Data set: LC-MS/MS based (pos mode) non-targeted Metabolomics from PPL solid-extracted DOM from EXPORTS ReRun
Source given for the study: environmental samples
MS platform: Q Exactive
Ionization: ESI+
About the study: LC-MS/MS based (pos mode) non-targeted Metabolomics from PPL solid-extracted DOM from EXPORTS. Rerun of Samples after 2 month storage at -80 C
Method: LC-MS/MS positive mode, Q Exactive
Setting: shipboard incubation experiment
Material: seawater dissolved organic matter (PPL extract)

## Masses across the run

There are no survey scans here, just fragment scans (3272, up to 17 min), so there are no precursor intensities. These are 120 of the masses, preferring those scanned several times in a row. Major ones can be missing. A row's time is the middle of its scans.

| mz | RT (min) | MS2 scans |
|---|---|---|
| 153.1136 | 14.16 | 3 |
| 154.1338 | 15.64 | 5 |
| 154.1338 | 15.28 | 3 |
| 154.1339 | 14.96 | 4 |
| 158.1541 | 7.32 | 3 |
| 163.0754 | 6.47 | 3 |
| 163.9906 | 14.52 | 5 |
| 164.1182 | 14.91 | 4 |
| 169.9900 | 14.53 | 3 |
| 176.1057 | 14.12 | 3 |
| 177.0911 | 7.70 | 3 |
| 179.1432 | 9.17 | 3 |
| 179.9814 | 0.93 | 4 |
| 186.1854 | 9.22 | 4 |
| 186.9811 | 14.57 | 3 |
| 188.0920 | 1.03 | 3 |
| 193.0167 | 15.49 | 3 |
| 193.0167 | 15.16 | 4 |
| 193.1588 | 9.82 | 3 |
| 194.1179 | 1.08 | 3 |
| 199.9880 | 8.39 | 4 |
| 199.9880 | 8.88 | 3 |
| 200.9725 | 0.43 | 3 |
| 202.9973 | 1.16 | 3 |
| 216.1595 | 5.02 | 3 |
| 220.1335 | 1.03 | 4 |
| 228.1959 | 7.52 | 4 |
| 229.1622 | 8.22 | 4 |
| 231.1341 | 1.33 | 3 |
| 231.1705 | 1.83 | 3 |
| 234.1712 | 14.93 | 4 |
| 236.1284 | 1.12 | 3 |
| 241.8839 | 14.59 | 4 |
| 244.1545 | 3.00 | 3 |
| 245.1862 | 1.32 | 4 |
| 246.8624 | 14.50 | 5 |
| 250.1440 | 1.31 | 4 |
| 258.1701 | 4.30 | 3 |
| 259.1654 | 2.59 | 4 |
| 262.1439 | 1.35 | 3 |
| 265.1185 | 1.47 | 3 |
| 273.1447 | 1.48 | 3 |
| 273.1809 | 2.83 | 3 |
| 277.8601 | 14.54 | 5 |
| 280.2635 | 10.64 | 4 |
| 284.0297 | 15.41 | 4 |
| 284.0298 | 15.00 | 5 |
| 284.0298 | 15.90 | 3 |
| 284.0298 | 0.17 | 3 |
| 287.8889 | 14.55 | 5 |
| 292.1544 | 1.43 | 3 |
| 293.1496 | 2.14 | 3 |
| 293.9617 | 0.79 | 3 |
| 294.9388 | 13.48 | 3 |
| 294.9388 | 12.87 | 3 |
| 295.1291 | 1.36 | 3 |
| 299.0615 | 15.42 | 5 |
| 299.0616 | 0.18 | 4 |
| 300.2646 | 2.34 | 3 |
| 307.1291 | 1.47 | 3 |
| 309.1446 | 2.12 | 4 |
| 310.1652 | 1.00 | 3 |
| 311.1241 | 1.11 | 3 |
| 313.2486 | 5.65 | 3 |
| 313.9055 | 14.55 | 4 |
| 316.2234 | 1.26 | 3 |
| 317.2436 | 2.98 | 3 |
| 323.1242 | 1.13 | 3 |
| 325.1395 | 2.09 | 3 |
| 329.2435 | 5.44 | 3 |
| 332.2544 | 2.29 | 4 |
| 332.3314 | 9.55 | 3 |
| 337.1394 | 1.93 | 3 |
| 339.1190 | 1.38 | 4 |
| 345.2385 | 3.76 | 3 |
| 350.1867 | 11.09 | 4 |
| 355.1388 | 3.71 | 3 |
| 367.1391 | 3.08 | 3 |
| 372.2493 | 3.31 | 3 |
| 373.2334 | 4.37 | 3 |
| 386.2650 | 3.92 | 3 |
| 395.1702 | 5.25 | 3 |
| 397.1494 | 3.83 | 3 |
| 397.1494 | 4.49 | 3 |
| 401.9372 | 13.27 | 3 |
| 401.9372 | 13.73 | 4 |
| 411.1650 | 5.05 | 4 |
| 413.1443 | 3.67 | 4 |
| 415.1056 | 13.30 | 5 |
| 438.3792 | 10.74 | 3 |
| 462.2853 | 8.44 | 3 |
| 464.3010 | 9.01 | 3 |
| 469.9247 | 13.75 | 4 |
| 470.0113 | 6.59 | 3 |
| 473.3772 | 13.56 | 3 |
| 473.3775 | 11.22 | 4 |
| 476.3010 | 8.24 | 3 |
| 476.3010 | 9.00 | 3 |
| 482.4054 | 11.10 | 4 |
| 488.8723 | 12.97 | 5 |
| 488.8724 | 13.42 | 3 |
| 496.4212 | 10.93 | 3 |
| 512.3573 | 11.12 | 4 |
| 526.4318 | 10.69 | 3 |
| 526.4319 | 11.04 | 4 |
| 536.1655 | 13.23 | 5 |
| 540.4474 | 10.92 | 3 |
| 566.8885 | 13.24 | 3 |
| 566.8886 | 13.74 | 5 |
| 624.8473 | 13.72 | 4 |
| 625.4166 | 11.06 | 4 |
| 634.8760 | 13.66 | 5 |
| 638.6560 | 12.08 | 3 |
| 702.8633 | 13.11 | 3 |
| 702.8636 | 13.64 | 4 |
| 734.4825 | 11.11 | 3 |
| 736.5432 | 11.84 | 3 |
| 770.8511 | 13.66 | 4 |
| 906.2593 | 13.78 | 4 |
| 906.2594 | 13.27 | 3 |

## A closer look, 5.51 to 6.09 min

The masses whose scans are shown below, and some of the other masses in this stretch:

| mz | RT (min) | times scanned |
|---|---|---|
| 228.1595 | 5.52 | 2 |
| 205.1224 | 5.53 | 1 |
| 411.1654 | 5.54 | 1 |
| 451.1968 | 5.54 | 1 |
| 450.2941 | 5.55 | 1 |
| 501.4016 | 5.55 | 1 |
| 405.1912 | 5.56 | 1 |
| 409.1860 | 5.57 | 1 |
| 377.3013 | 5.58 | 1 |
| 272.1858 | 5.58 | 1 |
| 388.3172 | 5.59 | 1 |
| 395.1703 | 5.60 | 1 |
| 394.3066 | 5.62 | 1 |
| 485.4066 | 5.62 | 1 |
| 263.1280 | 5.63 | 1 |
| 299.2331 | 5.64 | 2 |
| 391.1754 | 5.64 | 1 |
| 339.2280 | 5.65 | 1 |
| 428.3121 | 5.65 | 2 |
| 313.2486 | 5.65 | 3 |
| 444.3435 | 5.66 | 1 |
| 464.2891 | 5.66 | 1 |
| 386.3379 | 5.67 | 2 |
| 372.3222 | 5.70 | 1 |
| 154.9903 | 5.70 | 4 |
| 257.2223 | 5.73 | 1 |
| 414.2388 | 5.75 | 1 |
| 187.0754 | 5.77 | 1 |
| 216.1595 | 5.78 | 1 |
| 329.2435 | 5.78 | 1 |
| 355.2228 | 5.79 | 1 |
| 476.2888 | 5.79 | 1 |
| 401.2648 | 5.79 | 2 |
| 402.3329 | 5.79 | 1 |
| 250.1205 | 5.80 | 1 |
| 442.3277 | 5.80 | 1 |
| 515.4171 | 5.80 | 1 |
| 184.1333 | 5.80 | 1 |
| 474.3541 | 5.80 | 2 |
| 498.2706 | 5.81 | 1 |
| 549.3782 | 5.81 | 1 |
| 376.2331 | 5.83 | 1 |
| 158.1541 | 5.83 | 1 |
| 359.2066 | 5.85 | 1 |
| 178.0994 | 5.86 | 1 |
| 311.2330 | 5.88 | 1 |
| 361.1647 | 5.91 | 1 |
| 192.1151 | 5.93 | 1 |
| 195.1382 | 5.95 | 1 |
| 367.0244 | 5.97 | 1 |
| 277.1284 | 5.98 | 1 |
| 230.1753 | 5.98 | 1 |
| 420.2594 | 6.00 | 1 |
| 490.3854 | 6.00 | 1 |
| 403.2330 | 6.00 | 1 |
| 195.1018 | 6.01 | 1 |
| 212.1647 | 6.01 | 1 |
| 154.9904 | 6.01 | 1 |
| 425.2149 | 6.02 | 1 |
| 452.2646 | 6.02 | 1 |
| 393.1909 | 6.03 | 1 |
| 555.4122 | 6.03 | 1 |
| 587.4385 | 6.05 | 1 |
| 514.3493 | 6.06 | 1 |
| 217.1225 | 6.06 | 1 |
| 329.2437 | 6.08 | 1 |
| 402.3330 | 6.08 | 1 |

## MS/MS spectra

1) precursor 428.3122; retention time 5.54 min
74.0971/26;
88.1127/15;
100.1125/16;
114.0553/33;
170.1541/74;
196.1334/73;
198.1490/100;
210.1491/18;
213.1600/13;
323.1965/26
Ion formula C22H42N3O5+; adduct and structure open. Confidence 0.99.
Peak formulas, by exact mass: 74.0971 = C4H12N+ | 88.1127 = C5H14N+ | 100.1125 = C6H14N+ | 114.0553 = C5H8NO2+ | 170.1541 = C10H20NO+ | 196.1334 = C11H18NO2+ | 198.1490 = C11H20NO2+ | 210.1491 = C12H20NO2+ | 213.1600 = C11H21N2O2+

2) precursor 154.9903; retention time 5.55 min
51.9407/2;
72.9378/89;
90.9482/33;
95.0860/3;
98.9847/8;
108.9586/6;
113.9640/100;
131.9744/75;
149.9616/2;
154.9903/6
Likely inorganic or metal-containing ion. Confidence 0.80.

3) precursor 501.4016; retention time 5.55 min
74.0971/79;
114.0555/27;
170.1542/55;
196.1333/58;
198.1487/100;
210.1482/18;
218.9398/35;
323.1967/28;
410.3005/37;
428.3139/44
Small ions: 170.1542 C10H20NO+, 114.0555 C5H8NO2+, 74.0971 C4H12N+.

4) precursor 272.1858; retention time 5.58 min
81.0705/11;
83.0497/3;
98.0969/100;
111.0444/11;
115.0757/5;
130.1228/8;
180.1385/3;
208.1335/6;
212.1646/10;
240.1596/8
Ion formula C14H26NO4+; adduct and structure open. Confidence 1.00. Class: Fatty Acyls.
Peak formulas, by exact mass: 81.0705 = C6H9+ | 98.0969 = C6H12N+ | 111.0444 = C6H7O2+ | 115.0757 = C6H11O2+ | 130.1228 = C7H16NO+ | 208.1335 = C12H18NO2+ | 212.1646 = C12H22NO2+ (C2H4O2 lost) | 240.1596 = C13H22NO3+ (CH4O lost)

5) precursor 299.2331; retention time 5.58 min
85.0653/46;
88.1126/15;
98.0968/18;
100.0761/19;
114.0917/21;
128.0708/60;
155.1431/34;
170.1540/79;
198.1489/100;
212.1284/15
Ion formula C16H31N2O3+; adduct and structure open. Confidence 0.97.
Peak formulas, by exact mass: 85.0653 = C5H9O+ | 88.1126 = C5H14N+ | 98.0968 = C6H12N+ | 100.0761 = C5H10NO+ | 114.0917 = C6H12NO+ | 128.0708 = C6H10NO2+ | 155.1431 = C10H19O+ | 170.1540 = C10H20NO+ | 198.1489 = C11H20NO2+ | 212.1284 = C11H18NO3+ (C5H13N lost)

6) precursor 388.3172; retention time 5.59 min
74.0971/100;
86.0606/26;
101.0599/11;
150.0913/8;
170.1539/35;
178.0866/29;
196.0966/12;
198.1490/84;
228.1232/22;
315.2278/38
Ion formula C20H42N3O4+; adduct and structure open. Another ion of the same compound would help confirm this. Confidence 0.91.
Peak formulas, by exact mass: 74.0971 = C4H12N+ | 86.0606 = C4H8NO+ | 101.0599 = C5H9O2+ | 150.0913 = C9H12NO+ | 170.1539 = C10H20NO+ | 178.0866 = C10H12NO2+ | 196.0966 = C10H14NO3+ | 198.1490 = C11H20NO2+

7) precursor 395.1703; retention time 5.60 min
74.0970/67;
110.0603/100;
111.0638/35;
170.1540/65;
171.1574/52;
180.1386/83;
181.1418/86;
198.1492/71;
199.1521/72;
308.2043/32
Ion formula C20H27O8+; adduct and structure open. This scan alone may not settle the call. Some main peaks are unassigned, so the spectrum may be mixed.

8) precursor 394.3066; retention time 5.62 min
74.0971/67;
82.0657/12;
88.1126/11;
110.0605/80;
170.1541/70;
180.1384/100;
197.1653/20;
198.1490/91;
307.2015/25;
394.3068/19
Ion formula C22H40N3O3+; adduct and structure open. Confidence 0.97.
Peak formulas, by exact mass: 74.0971 = C4H12N+ | 82.0657 = C5H8N+ | 88.1126 = C5H14N+ | 110.0605 = C6H8NO+ | 170.1541 = C10H20NO+ | 180.1384 = C11H18NO+ | 197.1653 = C11H21N2O+ | 198.1490 = C11H20NO2+ | 394.3068 = C22H40N3O3+ precursor

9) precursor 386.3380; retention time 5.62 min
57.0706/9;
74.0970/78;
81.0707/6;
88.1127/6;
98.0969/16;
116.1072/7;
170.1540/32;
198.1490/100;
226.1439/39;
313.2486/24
Small ions: 170.1540 C10H20NO+, 116.1072 C6H14NO+, 98.0969 C6H12N+, 88.1127 C5H14N+, 74.0970 C4H12N+. Candidate ion formulas, none certain: C21H44N3O3+ 0.46.

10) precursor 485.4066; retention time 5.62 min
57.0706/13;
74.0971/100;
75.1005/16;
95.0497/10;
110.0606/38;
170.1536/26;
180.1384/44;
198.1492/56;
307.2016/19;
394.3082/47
Small ions: 110.0606 C6H8NO+, 95.0497 C6H7O+, 74.0971 C4H12N+. Candidate ion formulas, none certain: C26H53N4O4+ 0.08.

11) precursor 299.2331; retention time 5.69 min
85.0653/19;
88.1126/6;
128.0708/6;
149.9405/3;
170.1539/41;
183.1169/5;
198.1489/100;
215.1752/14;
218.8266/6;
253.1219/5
Likely formula C16H30N2O3 ([M+H]+, ion C16H31N2O3+). Confidence 0.71.
Peak formulas, by exact mass: 85.0653 = C5H9O+ | 88.1126 = C5H14N+ | 128.0708 = C6H10NO2+ | 170.1539 = C10H20NO+ | 198.1489 = C11H20NO2+ | 215.1752 = C11H23N2O2+ (C5H8O lost)

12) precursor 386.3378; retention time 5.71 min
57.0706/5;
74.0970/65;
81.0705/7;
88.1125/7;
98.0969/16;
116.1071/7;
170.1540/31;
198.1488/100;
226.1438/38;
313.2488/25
Small ions: 170.1540 C10H20NO+, 116.1071 C6H14NO+, 98.0969 C6H12N+, 88.1125 C5H14N+, 81.0705 C6H9+, 74.0970 C4H12N+.

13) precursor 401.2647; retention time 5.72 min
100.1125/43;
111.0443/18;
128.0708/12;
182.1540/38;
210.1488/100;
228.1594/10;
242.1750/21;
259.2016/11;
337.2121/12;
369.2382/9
Likely formula C20H36N2O6 ([M+H]+, ion C20H37N2O6+). Confidence 1.00. Class: Fatty Acyls.
Peak formulas, by exact mass: 100.1125 = C6H14N+ | 111.0443 = C6H7O2+ | 128.0708 = C6H10NO2+ | 182.1540 = C11H20NO+ | 210.1488 = C12H20NO2+ | 228.1594 = C12H22NO3+ | 242.1750 = C13H24NO3+ | 259.2016 = C13H27N2O3+
Structure candidates for C20H36N2O6 [M+H]+, most likely first: 0.24 COC(=O)CCCCC(=O)NCCCCCCNC(=O)CCCCC(=O)OC | 0.03 O=C(O)CCCCCC(=O)NCCCCCCNC(=O)CCCCCC(=O)O | 0.73 other

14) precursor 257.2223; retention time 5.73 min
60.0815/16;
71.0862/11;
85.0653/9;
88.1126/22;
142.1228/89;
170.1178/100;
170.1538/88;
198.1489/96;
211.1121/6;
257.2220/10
Likely formula C14H28N2O2 ([M+H]+, ion C14H29N2O2+). Confidence 0.98.
Peak formulas, by exact mass: 60.0815 = C3H10N+ | 71.0862 = C5H11+ | 85.0653 = C5H9O+ | 88.1126 = C5H14N+ | 142.1228 = C8H16NO+ | 170.1178 = C9H16NO2+ (C5H13N lost) | 170.1538 = C10H20NO+ (C4H9NO lost) | 198.1489 = C11H20NO2+ (C3H9N lost) | 257.2220 = C14H29N2O2+ precursor

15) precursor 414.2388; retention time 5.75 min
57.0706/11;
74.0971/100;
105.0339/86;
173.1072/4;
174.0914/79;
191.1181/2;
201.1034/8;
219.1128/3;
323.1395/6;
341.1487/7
C23H32N3O4+ fits the precursor's mass; [M+H]+ of C23H31N3O4. Structure not assigned.
Peak formulas, by exact mass: 57.0706 = C4H9+ | 74.0971 = C4H12N+ | 105.0339 = C7H5O+ | 174.0914 = C11H12NO+ | 201.1034 = C12H13N2O+

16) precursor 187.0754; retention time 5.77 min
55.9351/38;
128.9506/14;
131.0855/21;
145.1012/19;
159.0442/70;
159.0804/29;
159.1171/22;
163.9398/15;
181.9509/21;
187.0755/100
Ion formula C12H11O2+; adduct and structure open.

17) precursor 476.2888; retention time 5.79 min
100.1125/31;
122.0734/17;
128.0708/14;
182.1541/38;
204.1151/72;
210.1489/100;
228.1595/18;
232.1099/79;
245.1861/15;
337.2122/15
Small ions: 128.0708 C6H10NO2+, 100.1125 C6H14N+.

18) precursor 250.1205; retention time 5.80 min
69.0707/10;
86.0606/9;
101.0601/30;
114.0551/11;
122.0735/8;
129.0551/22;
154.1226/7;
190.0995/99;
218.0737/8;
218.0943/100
Likely formula C11H20ClNO3 ([M+H]+, ion C11H21ClNO3+). Confidence 0.96.
Peak formulas, by exact mass: 69.0707 = C5H9+ | 86.0606 = C4H8NO+ | 101.0601 = C5H9O2+ | 114.0551 = C5H8NO2+ | 122.0735 = C5H13ClN+ | 129.0551 = C6H9O3+ | 154.1226 = C9H16NO+ (C2H5ClO2 lost) | 190.0995 = C9H17ClNO+ (C2H4O2 lost) | 218.0943 = C10H17ClNO2+ (CH4O lost)

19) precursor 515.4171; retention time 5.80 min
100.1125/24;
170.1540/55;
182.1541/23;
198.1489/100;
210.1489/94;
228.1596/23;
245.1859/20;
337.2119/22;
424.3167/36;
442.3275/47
Small ions: 170.1540 C10H20NO+, 100.1125 C6H14N+. Candidate ion formulas, none certain: C27H55N4O5+ 0.10.

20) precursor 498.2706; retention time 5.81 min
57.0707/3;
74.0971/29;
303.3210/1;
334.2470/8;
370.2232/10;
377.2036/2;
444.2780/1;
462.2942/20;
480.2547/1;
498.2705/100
Losses from the precursor: HCl to 462.2942. Small ions: 74.0971 C4H12N+.

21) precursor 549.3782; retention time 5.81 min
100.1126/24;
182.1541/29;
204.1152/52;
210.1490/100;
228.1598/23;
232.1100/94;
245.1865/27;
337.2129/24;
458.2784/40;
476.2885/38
Small ions: 100.1126 C6H14N+.

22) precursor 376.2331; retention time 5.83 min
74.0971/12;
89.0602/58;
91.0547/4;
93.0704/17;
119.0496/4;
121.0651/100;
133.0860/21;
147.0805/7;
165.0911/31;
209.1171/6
Ion formula C18H34NO7+; adduct and structure open. Confidence 1.00. Class: Phenol ethers.
Peak formulas, by exact mass: 89.0602 = C4H9O2+ | 93.0704 = C7H9+ | 121.0651 = C8H9O+ | 133.0860 = C6H13O3+ | 147.0805 = C10H11O+ | 165.0911 = C10H13O2+

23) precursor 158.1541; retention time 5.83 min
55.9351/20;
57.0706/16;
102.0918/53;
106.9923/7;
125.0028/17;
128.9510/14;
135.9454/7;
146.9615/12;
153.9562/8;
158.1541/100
Likely formula C9H19NO ([M+H]+, ion C9H20NO+).

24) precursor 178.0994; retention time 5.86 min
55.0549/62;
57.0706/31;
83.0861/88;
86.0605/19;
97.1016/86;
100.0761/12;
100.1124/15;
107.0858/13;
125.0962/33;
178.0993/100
Likely formula C8H16ClNO ([M+H]+, ion C8H17ClNO+). Confidence 0.89.
Peak formulas, by exact mass: 55.0549 = C4H7+ | 57.0706 = C4H9+ | 83.0861 = C6H11+ (C2H6ClNO lost) | 86.0605 = C4H8NO+ (C4H9Cl lost) | 97.1016 = C7H13+ (CH4ClNO lost) | 100.0761 = C5H10NO+ (C3H7Cl lost) | 100.1124 = C6H14N+ (C2H3ClO lost) | 178.0993 = C8H17ClNO+ precursor
Structure candidates for C8H16ClNO [M+H]+, most likely first: 0.34 8-chlorooctanamide, NC(=O)CCCCCCCCl | 0.06 3-chlorooctanamide, CCCCCC(Cl)CC(N)=O | 0.60 other

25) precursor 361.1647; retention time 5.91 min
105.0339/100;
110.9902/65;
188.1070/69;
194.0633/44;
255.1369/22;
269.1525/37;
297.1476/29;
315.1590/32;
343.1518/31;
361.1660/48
Losses from the precursor: CH2O2 to 315.1590.

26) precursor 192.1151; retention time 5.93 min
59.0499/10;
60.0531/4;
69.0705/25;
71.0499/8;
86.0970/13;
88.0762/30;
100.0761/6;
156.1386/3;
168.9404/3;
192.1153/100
Likely formula C9H18ClNO ([M+H]+, ion C9H19ClNO+). Confidence 0.88.
Peak formulas, by exact mass: 59.0499 = C3H7O+ | 69.0705 = C5H9+ | 71.0499 = C4H7O+ | 86.0970 = C5H12N+ | 88.0762 = C4H10NO+ | 100.0761 = C5H10NO+ (C4H9Cl lost) | 156.1386 = C9H18NO+ (HCl lost) | 192.1153 = C9H19ClNO+ precursor
Structure candidates for C9H18ClNO [M+H]+, most likely first: 0.12 N-(5-chloropentyl)butanamide, CCCC(=O)NCCCCCCl (in silico) | 0.88 other

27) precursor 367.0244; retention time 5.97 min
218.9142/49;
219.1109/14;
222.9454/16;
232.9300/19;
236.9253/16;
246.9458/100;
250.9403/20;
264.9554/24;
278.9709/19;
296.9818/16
No annotation.

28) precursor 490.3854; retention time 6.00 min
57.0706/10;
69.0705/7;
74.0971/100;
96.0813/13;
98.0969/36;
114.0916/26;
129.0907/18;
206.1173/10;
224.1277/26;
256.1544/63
Small ions: 114.0916 C6H12NO+, 98.0969 C6H12N+, 96.0813 C6H10N+, 74.0971 C4H12N+, 69.0705 C5H9+. Candidate ion formulas, none certain: C25H52N3O6+ 0.09.

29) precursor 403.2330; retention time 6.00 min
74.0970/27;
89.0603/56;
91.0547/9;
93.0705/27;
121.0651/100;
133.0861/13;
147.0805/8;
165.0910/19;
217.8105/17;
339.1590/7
Tentatively OCCOCCOCCOCCOCCOCCOCCOc1ccccc1 (C20H34O8, [M+H]+). Confidence 0.69.
Peak formulas, by exact mass: 89.0603 = C4H9O2+ | 91.0547 = C7H7+ | 93.0705 = C7H9+ | 121.0651 = C8H9O+ | 133.0861 = C6H13O3+ | 147.0805 = C10H11O+ | 165.0910 = C10H13O2+
Structure candidates for C20H34O8 [M+H]+, most likely first: 0.69 OCCOCCOCCOCCOCCOCCOCCOc1ccccc1 | 0.31 other

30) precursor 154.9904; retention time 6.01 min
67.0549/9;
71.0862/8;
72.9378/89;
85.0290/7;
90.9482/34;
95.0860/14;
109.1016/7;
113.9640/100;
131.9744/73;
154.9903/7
Likely inorganic or metal-containing ion. Confidence 0.80.

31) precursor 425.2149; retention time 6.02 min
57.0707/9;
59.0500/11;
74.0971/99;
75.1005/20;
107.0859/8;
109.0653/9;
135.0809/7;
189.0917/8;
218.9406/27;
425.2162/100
Comes out with scan 29, and the two masses fit one molecule, C20H34O8, as [M+H]+ there and [M+Na]+ here. That would make the ion C20H34NaO8+.

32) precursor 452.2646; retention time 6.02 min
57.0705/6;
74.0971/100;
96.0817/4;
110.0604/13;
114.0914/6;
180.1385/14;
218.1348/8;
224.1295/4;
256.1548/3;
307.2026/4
Small ions: 114.0914 C6H12NO+, 110.0604 C6H8NO+, 74.0971 C4H12N+.

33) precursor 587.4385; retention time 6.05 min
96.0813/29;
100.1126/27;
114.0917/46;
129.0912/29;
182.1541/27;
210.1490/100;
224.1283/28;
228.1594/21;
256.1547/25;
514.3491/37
Likely formula C30H55N3O7 ([M+NH4]+, ion C30H59N4O7+). Confidence 0.80.
Peak formulas, by exact mass: 96.0813 = C6H10N+ | 100.1126 = C6H14N+ | 114.0917 = C6H12NO+ | 129.0912 = C7H13O2+ | 182.1541 = C11H20NO+ | 210.1490 = C12H20NO2+ | 224.1283 = C12H18NO3+ | 228.1594 = C12H22NO3+ | 256.1547 = C13H22NO4+ | 514.3491 = C26H48N3O7+ (C4H11N lost)

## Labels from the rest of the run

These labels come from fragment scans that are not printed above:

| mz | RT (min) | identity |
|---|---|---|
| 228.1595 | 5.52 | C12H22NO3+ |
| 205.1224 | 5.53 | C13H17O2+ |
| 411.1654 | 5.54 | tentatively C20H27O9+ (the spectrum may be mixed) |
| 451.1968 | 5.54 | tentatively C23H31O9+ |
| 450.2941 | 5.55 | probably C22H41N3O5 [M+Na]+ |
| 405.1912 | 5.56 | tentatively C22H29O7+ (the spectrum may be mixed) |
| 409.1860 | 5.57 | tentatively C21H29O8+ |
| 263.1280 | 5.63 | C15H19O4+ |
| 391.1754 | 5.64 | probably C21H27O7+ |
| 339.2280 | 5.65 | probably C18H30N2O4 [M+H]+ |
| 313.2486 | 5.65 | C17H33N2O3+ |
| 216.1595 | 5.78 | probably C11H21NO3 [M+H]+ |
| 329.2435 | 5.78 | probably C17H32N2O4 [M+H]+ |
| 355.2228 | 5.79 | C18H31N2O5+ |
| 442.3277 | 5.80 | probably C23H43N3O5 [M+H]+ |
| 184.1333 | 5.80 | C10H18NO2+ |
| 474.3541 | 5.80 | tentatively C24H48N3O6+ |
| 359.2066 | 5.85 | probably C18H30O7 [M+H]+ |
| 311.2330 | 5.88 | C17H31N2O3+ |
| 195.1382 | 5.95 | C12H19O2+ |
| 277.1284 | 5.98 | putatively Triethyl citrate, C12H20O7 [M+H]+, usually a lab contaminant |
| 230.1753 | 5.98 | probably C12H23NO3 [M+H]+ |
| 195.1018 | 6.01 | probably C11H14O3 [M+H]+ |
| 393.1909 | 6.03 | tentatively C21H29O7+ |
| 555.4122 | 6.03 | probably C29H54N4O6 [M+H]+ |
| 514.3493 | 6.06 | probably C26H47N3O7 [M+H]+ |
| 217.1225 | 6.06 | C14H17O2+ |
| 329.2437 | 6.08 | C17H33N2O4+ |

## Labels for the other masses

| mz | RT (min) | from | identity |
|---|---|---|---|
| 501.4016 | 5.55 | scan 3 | no label |
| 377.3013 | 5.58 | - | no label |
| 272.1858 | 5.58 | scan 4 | C14H26NO4+ |
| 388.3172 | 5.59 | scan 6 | probably C20H42N3O4+ |
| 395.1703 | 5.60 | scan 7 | probably C20H27O8+ (the spectrum may be mixed) |
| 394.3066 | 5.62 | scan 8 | C22H40N3O3+ |
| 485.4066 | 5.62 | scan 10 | no label |
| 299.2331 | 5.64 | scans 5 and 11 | probably C16H30N2O3 [M+H]+ |
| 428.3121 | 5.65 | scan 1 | C22H42N3O5+ |
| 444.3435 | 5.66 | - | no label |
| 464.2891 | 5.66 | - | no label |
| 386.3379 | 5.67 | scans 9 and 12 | no label |
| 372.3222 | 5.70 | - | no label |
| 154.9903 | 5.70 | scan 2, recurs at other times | probably an inorganic or metal-containing ion (perhaps background, or a peak's tail) |
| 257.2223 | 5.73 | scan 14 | probably C14H28N2O2 [M+H]+ |
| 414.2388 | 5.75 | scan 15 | probably C23H31N3O4 [M+H]+ |
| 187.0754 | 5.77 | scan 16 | probably C12H11O2+ |
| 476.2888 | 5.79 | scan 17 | no label |
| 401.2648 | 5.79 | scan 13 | probably C20H36N2O6 [M+H]+ |
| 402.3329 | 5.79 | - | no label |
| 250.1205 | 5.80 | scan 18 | probably C11H20ClNO3 [M+H]+ |
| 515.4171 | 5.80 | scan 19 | no label |
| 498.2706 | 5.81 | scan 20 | no label |
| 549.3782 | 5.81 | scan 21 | no label |
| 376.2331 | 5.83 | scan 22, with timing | probably [M+NH4]+ of the molecule that gives 359.2066 (C18H30O7) |
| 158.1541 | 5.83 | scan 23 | probably C9H19NO [M+H]+ |
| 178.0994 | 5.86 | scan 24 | probably C8H16ClNO [M+H]+ |
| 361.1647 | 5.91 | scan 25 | no label |
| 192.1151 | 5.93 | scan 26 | probably C9H18ClNO [M+H]+ |
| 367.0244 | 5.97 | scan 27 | no label |
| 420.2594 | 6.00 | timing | probably [M+NH4]+ of the molecule that gives 403.2330 (tentatively OCCOCCOCCOCCOCCOCCOCCOc1ccccc1), usually a lab contaminant |
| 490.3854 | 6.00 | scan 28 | no label |
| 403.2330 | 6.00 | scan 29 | tentatively OCCOCCOCCOCCOCCOCCOCCOc1ccccc1, C20H34O8 [M+H]+, usually a lab contaminant |
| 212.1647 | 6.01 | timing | probably [M+H-H2O]+ of the molecule that gives 230.1753 (C12H23NO3) |
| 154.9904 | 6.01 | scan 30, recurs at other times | probably an inorganic or metal-containing ion (perhaps background, or a peak's tail) |
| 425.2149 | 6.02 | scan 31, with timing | probably [M+Na]+ of the molecule that gives 403.2330 (tentatively OCCOCCOCCOCCOCCOCCOCCOc1ccccc1), usually a lab contaminant |
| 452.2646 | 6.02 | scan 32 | no label |
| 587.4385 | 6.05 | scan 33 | probably C30H55N3O7 [M+NH4]+ |
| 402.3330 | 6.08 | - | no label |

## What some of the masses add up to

- At 5.85 min, 2 masses probably come from one molecule, C18H30O7: 359.2066 [M+H]+ and 376.2331 [M+NH4]+.
- At 5.98 min, 2 masses probably come from one molecule, C12H23NO3: 230.1753 [M+H]+ and 212.1647 [M+H-H2O]+.
- At 6.00 min, 3 masses probably come from one molecule, tentatively OCCOCCOCCOCCOCCOCCOCCOc1ccccc1 (C20H34O8), usually a lab contaminant: 403.2330 [M+H]+, 425.2149 [M+Na]+ and 420.2594 [M+NH4]+.